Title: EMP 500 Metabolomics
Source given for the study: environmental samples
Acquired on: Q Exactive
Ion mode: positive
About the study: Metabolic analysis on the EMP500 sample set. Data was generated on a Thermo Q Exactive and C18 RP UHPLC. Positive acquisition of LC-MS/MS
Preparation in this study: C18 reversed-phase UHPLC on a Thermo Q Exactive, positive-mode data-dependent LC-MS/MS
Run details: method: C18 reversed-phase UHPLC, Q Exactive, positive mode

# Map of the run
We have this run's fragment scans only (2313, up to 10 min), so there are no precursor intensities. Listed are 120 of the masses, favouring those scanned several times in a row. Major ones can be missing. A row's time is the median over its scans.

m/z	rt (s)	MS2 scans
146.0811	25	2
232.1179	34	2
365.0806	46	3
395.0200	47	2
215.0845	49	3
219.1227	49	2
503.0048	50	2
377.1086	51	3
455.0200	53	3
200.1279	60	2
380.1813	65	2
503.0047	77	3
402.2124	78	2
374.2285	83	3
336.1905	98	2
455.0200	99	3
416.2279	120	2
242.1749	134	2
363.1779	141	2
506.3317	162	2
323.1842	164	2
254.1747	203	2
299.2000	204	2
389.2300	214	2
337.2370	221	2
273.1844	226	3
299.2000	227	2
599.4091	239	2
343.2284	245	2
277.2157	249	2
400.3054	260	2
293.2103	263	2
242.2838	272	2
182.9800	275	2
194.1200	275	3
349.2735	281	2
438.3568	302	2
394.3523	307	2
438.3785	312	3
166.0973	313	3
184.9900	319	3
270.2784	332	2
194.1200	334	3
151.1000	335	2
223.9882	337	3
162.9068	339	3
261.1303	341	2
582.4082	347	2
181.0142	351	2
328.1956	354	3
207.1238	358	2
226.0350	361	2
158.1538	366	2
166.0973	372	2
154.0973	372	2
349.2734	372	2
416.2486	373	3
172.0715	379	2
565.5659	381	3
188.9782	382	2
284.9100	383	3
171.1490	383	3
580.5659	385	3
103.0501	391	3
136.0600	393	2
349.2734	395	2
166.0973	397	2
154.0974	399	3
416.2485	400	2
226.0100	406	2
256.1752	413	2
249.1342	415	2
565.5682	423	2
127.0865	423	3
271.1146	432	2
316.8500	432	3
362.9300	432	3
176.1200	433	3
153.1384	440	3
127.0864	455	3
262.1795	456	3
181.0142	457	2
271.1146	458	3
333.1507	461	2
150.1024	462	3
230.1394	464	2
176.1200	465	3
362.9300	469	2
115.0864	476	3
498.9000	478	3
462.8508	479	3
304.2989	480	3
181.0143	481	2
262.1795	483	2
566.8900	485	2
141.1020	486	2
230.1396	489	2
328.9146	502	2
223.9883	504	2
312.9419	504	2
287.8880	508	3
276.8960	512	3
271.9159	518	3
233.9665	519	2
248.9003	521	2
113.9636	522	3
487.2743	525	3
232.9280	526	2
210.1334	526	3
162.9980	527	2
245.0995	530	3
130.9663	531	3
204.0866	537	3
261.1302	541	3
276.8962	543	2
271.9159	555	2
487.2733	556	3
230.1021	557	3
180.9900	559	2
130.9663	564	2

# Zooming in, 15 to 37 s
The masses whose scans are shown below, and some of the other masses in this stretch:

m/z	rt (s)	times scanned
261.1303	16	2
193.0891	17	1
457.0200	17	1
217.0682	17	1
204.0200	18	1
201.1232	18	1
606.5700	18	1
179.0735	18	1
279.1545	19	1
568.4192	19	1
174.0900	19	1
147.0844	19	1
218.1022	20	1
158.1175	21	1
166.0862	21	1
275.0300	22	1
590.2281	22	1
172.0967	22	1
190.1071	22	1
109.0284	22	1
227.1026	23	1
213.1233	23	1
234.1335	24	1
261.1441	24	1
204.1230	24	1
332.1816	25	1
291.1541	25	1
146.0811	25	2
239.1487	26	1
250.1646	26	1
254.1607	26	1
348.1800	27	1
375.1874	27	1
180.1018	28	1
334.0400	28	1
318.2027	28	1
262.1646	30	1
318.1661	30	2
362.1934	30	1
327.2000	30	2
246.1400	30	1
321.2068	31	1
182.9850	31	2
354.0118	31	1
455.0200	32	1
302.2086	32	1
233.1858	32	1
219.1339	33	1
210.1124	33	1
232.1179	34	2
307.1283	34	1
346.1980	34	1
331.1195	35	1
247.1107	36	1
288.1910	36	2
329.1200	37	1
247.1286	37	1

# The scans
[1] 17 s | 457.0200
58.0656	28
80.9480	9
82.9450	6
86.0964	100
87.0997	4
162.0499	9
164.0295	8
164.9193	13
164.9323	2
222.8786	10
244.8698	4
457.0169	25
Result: Low-mass fragments fit 86.0964 C5H12N+, 58.0656 C3H8N+. No formula scored well. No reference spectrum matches.

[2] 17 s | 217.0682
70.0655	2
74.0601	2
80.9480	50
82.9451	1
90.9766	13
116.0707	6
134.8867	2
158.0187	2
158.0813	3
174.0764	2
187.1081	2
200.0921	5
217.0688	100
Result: Composition C7H14NaO6+; not identified further. A better scan would help confirm this.

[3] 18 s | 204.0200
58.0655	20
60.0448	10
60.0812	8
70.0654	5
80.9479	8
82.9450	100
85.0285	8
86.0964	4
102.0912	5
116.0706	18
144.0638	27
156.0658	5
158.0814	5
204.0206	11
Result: No formula scored well. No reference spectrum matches.

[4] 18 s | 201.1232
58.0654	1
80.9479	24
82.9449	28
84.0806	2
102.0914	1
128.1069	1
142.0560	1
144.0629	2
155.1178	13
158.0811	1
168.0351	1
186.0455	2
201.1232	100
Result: Ion formula probably C9H17N2O3+. Another ion of the same compound would help confirm this.

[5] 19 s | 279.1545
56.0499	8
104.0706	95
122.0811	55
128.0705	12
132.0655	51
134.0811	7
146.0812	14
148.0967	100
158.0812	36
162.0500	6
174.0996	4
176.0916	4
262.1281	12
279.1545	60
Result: Likely formula C11H22N2O6 ([M+H]+, ion C11H23N2O6+).
Fragment ions:
- 279.1545 C11H23N2O6+ (precursor)
- 262.1281 C11H20NO6+ loss of NH3
- 176.0916 C7H14NO4+ loss of C4H9NO2
- 158.0812 C7H12NO3+ loss of C4H11NO3
- 148.0967 C6H14NO3+ loss of C5H9NO3
- 146.0812 C6H12NO3+ loss of C5H11NO3
- 134.0811 C5H12NO3+ loss of C6H11NO3
- 132.0655 C5H10NO3+ loss of C6H13NO3
- 128.0705 C6H10NO2+ loss of C5H13NO4
- 122.0811 C4H12NO3+ loss of C7H11NO3
- 104.0706 C4H10NO2+ loss of C7H13NO4
- 56.0499 C3H6N+

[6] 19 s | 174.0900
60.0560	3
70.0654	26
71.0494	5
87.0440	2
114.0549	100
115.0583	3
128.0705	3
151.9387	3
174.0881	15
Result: Low-mass fragments fit 70.0654 C4H8N+. No formula scored well. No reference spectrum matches.

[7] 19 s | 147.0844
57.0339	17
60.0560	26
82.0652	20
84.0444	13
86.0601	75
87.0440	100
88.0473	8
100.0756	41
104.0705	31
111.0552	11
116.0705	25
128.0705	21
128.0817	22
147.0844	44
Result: Composition C6H12NO3+; not identified further. What was isolated is the M+1 isotope of that ion.

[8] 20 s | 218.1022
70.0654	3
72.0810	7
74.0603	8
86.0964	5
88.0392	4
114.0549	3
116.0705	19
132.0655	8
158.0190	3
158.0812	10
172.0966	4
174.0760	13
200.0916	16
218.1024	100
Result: Likely formula C9H15NO5 ([M+H]+, ion C9H16NO5+).
Fragment ions:
- 218.1024 C9H16NO5+ (precursor)
- 200.0916 C9H14NO4+ loss of H2O
- 174.0760 C7H12NO4+ loss of C2H4O
- 172.0966 C8H14NO3+ loss of CH2O2
- 158.0812 C7H12NO3+ loss of C2H4O2
- 132.0655 C5H10NO3+ loss of C4H6O2
- 116.0705 C5H10NO2+ loss of C4H6O3
- 114.0549 C5H8NO2+ loss of C4H8O3
- 88.0392 C3H6NO2+ loss of C6H10O3
- 86.0964 C5H12N+ loss of C4H4O5
- 74.0603 C3H8NO+ loss of C6H8O4
- 72.0810 C4H10N+ loss of C5H6O5
- 70.0654 C4H8N+ loss of C5H8O5

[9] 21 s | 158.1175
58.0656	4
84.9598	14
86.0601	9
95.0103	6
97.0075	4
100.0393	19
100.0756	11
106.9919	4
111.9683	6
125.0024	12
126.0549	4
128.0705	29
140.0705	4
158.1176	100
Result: Ion formula probably C8H16NO2+.
Fragment ions:
- 158.1176 C8H16NO2+ (precursor)
- 128.0705 C6H10NO2+ loss of C2H6
- 100.0756 C5H10NO+ loss of C3H6O
- 100.0393 C4H6NO2+ loss of C4H10
- 86.0601 C4H8NO+ loss of C4H8O
- 58.0656 C3H8N+ loss of C5H8O2

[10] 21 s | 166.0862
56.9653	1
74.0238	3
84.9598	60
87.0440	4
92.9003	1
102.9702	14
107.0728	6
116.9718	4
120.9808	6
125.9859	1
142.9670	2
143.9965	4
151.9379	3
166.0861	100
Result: Composition C9H12NO2+; not identified further. May be an in-source fragment.

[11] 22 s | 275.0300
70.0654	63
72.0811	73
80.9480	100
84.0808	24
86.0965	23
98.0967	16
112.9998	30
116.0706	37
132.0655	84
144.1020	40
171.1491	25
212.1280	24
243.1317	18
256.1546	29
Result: Low-mass fragments fit 72.0811 C4H10N+, 70.0654 C4H8N+. No formula scored well. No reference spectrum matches.

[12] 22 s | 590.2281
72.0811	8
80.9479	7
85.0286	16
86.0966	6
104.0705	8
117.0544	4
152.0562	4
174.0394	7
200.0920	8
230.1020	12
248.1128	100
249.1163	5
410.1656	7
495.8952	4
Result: Likely formula C22H39NO17 ([M+H]+, ion C22H40NO17+).
Fragment ions:
- 410.1656 C16H28NO11+ loss of C6H12O6
- 248.1128 C10H18NO6+
- 230.1020 C10H16NO5+
- 200.0920 C9H14NO4+
- 174.0394 C6H8NO5+
- 152.0562 C4H10NO5+
- 117.0544 C5H9O3+
- 104.0705 C4H10NO2+
- 86.0966 C5H12N+
- 85.0286 C4H5O2+
- 72.0811 C4H10N+

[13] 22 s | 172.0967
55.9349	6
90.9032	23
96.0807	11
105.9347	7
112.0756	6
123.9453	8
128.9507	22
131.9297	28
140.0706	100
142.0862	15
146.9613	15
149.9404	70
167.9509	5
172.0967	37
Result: Ion formula probably C8H14NO3+. A better scan would help confirm this.

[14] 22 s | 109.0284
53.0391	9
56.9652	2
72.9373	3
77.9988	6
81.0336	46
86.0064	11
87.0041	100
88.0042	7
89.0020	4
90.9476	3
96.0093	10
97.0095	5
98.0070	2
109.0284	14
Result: Composition C6H5O2+; not identified further. Much of the strong signal is not assigned to this ion.

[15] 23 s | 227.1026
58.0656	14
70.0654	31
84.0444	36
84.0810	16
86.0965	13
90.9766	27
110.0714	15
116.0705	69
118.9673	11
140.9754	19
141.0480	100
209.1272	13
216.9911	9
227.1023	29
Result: Likely formula C10H14N2O4 ([M+H]+, ion C10H15N2O4+).

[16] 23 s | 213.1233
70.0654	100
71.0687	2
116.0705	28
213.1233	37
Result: Likely Pro-Pro, O=C(O)C1CCCN1C(=O)C1CCCN1 or a close isomer (C10H16N2O3, [M+H]+). Class: Carboxylic acids and derivatives.
Fragment ions:
- 213.1233 C10H17N2O3+ (precursor)
- 116.0705 C5H10NO2+ loss of C5H7NO
- 70.0654 C4H8N+ loss of C6H9NO3

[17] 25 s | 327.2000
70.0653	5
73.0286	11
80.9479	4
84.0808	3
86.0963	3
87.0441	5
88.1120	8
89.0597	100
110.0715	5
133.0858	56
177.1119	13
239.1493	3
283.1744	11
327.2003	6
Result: [M+H]+ of C14H30O8, probably heptaethylene glycol, OCCOCCOCCOCCOCCOCCOCCO. Class: Organooxygen compounds.
Ranked candidates for C14H30O8 [M+H]+:
- heptaethylene glycol, OCCOCCOCCOCCOCCOCCOCCO (73%)
- not listed (27%)
Fragment ions:
- 327.2003 C14H31O8+ (precursor)
- 283.1744 C12H27O7+ loss of C2H4O
- 177.1119 C8H17O4+ (piece *CCOCCOCCOCCO)
- 133.0858 C6H13O3+ (piece *CCOCCOCCO)
- 89.0597 C4H9O2+ (piece *CCOCCO)
- 87.0441 C4H7O2+
- 73.0286 C3H5O2+

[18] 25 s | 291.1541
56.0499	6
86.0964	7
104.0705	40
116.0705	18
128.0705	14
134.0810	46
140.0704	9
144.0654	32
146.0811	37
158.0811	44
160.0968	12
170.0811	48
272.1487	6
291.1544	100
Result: Ion formula probably C12H23N2O6+.
Fragment ions:
- 291.1544 C12H23N2O6+ (precursor)
- 170.0811 C8H12NO3+ loss of C4H11NO3
- 160.0968 C7H14NO3+ loss of C5H9NO3
- 158.0811 C7H12NO3+ loss of C5H11NO3
- 146.0811 C6H12NO3+ loss of C6H11NO3
- 144.0654 C6H10NO3+ loss of C6H13NO3
- 140.0704 C7H10NO2+ loss of C5H13NO4
- 134.0810 C5H12NO3+ loss of C7H11NO3
- 128.0705 C6H10NO2+ loss of C6H13NO4
- 116.0705 C5H10NO2+ loss of C7H13NO4
- 104.0705 C4H10NO2+ loss of C8H13NO4
- 86.0964 C5H12N+
- 56.0499 C3H6N+

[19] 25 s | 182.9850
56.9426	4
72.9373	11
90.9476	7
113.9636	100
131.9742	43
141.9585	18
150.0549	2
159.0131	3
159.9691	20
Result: Likely inorganic or metal-containing ion.

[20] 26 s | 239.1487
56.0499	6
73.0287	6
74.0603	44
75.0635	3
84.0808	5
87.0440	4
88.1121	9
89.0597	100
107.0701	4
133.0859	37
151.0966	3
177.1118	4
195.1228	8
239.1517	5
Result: [M+H]+ of C10H22O6, probably pentaethylene glycol, OCCOCCOCCOCCOCCO.
Ranked candidates for C10H22O6 [M+H]+:
- pentaethylene glycol, OCCOCCOCCOCCOCCO (77%)
- 2-[2-[1-[2-(2-hydroxyethoxy)ethoxy]ethoxy]ethoxy]ethanol, CC(OCCOCCO)OCCOCCO (3%)
- not listed (20%)
Fragment ions:
- 239.1517 C10H23O6+ (precursor)
- 195.1228 C8H19O5+ loss of C2H4O
- 177.1118 C8H17O4+ (piece *CCOCCOCCOCCO)
- 133.0859 C6H13O3+ (piece *CCOCCOCCO)
- 89.0597 C4H9O2+ (piece *CCOCCO)
- 73.0287 C3H5O2+

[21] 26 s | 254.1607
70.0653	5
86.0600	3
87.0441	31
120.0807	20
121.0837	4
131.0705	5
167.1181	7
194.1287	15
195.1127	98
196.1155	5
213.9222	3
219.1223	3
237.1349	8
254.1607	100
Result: Composition C11H20N5O2+; not identified further. Class: Carboxylic acids and derivatives.
Fragment ions:
- 254.1607 C11H20N5O2+ (precursor)
- 237.1349 C11H17N4O2+ loss of NH3
- 195.1127 C10H15N2O2+ loss of CH5N3
- 194.1287 C10H16N3O+ loss of CH4N2O
- 167.1181 C9H15N2O+ loss of C2H5N3O
- 120.0807 C8H10N+ loss of C3H10N4O2
- 87.0441 C4H7O2+ loss of C7H13N5
- 70.0653 C4H8N+ loss of C7H12N4O2

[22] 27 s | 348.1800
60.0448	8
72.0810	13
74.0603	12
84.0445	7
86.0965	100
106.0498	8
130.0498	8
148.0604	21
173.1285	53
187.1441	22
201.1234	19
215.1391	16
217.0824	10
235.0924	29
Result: Ion formula probably C19H26NO5+. A better scan would help confirm this.
Fragment ions:
- 148.0604 C5H10NO4+
- 130.0498 C5H8NO3+
- 106.0498 C3H8NO3+
- 86.0965 C5H12N+
- 84.0445 C4H6NO+
- 74.0603 C3H8NO+
- 72.0810 C4H10N+
- 60.0448 C2H6NO+

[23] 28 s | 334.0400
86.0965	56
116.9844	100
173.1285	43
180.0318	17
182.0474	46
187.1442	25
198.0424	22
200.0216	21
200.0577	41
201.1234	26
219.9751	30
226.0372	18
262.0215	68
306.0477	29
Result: Formula candidates: C15H13ClN3O2S+, score 0.65. Top candidate: [M+H]+ of C15H12ClN3O2S. If C15H13ClN3O2S+: fragment formulas: 226.0372 C9H9ClN3O2+, 200.0216 C7H7ClN3O2+, 198.0424 C8H9ClN3O+, 182.0474 C8H9ClN3+, 180.0318 C8H7ClN3+, 116.9844 C3H2ClN2O+. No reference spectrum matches.

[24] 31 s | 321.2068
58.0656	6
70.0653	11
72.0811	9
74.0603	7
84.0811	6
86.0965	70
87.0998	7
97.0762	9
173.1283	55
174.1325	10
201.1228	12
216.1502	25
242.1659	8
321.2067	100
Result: Low-mass fragments fit 173.1283 C8H17N2O2+, 97.0762 C5H9N2+, 86.0965 C5H12N+, 84.0811 C5H10N+, 74.0603 C3H8NO+, 72.0811 C4H10N+, 70.0653 C4H8N+, 58.0656 C3H8N+. No formula scored well. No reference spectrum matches.

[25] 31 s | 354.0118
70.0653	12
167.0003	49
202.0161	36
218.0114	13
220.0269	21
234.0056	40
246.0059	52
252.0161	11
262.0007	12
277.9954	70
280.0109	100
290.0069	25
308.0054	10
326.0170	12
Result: Precursor loses CO to 326.0170, C2H2O3 to 280.0109. Low-mass fragments fit 70.0653 C4H8N+. Formula candidates: C12H9N3O8P+, score 0.32; C14H13ClN3O2S2+, score 0.24; C13H9ClN3O7+, score 0.22. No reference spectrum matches.

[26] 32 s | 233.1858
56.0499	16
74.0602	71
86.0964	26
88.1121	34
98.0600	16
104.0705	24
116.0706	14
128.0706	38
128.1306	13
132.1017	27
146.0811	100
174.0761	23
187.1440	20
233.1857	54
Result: Ion formula probably C11H25N2O3+. Class: Carboxylic acids and derivatives.
Fragment ions:
- 233.1857 C11H25N2O3+ (precursor)
- 187.1440 C9H19N2O2+ loss of C2H6O
- 146.0811 C6H12NO3+ loss of C5H13N
- 132.1017 C6H14NO2+ loss of C5H11NO
- 128.0706 C6H10NO2+
- 116.0706 C5H10NO2+ loss of C6H15NO
- 104.0705 C4H10NO2+ loss of C7H15NO
- 98.0600 C5H8NO+
- 88.1121 C5H14N+ loss of C6H11NO3
- 86.0964 C5H12N+ loss of C6H13NO3
- 74.0602 C3H8NO+ loss of C8H17NO2
- 56.0499 C3H6N+ loss of C8H19NO3

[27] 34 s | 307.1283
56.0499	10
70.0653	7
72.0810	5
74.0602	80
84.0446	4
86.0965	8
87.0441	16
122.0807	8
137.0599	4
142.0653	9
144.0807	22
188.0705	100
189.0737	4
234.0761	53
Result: Ion formula probably C15H19N2O5+.
Ranked candidates for C15H18N2O5 [M+H]+:
- CC(O)C(NC(Cc1c[nH]c2ccccc12)C(=O)O)C(=O)O (13%)
- not listed (87%)
Fragment ions:
- 234.0761 C12H12NO4+ loss of C3H7NO
- 188.0705 C11H10NO2+ loss of C4H9NO3
- 144.0807 C10H10N+ loss of C5H9NO5
- 142.0653 C10H8N+ loss of C5H11NO5
- 137.0599 C8H9O2+ loss of C7H10N2O3
- 122.0807 C4H12NO3+ loss of C11H7NO2
- 87.0441 C4H7O2+
- 86.0965 C5H12N+
- 74.0602 C3H8NO+
- 72.0810 C4H10N+
- 70.0653 C4H8N+
- 56.0499 C3H6N+

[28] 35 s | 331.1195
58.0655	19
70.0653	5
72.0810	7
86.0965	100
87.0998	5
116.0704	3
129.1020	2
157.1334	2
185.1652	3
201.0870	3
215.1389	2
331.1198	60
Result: Formula candidates: C17H20N2O3P+, score 0.55; C18H20ClN2O2+, score 0.27. Top candidate: [M+H]+ of C17H19N2O3P. If C17H20N2O3P+: assigned ions: 86.0965 C5H12N+, 72.0810 C4H10N+, 70.0653 C4H8N+, 58.0655 C3H8N+. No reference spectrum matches.

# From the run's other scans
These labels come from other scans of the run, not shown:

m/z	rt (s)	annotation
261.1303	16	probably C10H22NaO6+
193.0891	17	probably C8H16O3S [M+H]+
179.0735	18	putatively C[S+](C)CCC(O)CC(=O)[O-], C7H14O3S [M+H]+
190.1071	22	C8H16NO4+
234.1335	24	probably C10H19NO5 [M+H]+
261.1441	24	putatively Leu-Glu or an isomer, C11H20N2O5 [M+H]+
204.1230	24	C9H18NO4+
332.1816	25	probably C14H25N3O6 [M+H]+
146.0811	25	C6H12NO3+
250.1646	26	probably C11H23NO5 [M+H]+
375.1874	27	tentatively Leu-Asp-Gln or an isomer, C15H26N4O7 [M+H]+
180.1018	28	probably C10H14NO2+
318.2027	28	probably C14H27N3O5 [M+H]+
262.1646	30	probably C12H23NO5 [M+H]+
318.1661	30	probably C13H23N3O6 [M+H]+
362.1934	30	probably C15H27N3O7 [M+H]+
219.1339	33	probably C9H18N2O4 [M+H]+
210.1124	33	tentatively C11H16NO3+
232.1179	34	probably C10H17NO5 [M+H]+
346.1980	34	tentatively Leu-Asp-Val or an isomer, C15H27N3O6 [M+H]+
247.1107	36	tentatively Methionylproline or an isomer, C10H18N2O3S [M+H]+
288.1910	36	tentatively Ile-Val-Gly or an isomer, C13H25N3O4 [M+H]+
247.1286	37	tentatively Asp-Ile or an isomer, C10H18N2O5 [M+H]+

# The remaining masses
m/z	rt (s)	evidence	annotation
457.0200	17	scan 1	unlabelled
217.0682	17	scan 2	probably C7H14NaO6+
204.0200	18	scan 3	unlabelled
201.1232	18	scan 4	tentatively C9H17N2O3+
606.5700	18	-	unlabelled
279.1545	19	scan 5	probably C11H22N2O6 [M+H]+
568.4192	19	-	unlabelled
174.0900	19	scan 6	unlabelled
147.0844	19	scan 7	perhaps an isotope peak of C6H12NO3+
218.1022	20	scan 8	probably C9H15NO5 [M+H]+
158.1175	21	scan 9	tentatively C8H16NO2+
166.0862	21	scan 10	probably C9H12NO2+
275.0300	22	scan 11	unlabelled
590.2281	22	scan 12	probably C22H39NO17 [M+H]+
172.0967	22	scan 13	tentatively C8H14NO3+
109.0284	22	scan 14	probably C6H5O2+ (the spectrum may be mixed)
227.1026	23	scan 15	probably C10H14N2O4 [M+H]+
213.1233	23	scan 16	likely Pro-Pro or an isomer, C10H16N2O3 [M+H]+
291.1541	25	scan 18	tentatively C12H23N2O6+
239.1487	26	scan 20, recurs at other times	likely pentaethylene glycol, C10H22O6 [M+H]+, usually a lab contaminant (perhaps background, or a peak's tail)
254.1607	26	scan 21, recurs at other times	C11H20N5O2+ (perhaps background, or a peak's tail)
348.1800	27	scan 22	tentatively C19H26NO5+
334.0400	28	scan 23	unlabelled
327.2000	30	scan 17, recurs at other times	likely heptaethylene glycol, C14H30O8 [M+H]+, usually a lab contaminant (perhaps background, or a peak's tail)
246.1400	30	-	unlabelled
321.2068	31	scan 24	unlabelled
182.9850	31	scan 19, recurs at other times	probably an inorganic or metal-containing ion (perhaps background, or a peak's tail)
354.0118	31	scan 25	unlabelled
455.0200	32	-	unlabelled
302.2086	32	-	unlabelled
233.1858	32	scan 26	tentatively C11H25N2O3+
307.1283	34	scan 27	tentatively C15H19N2O5+
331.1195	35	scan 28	unlabelled
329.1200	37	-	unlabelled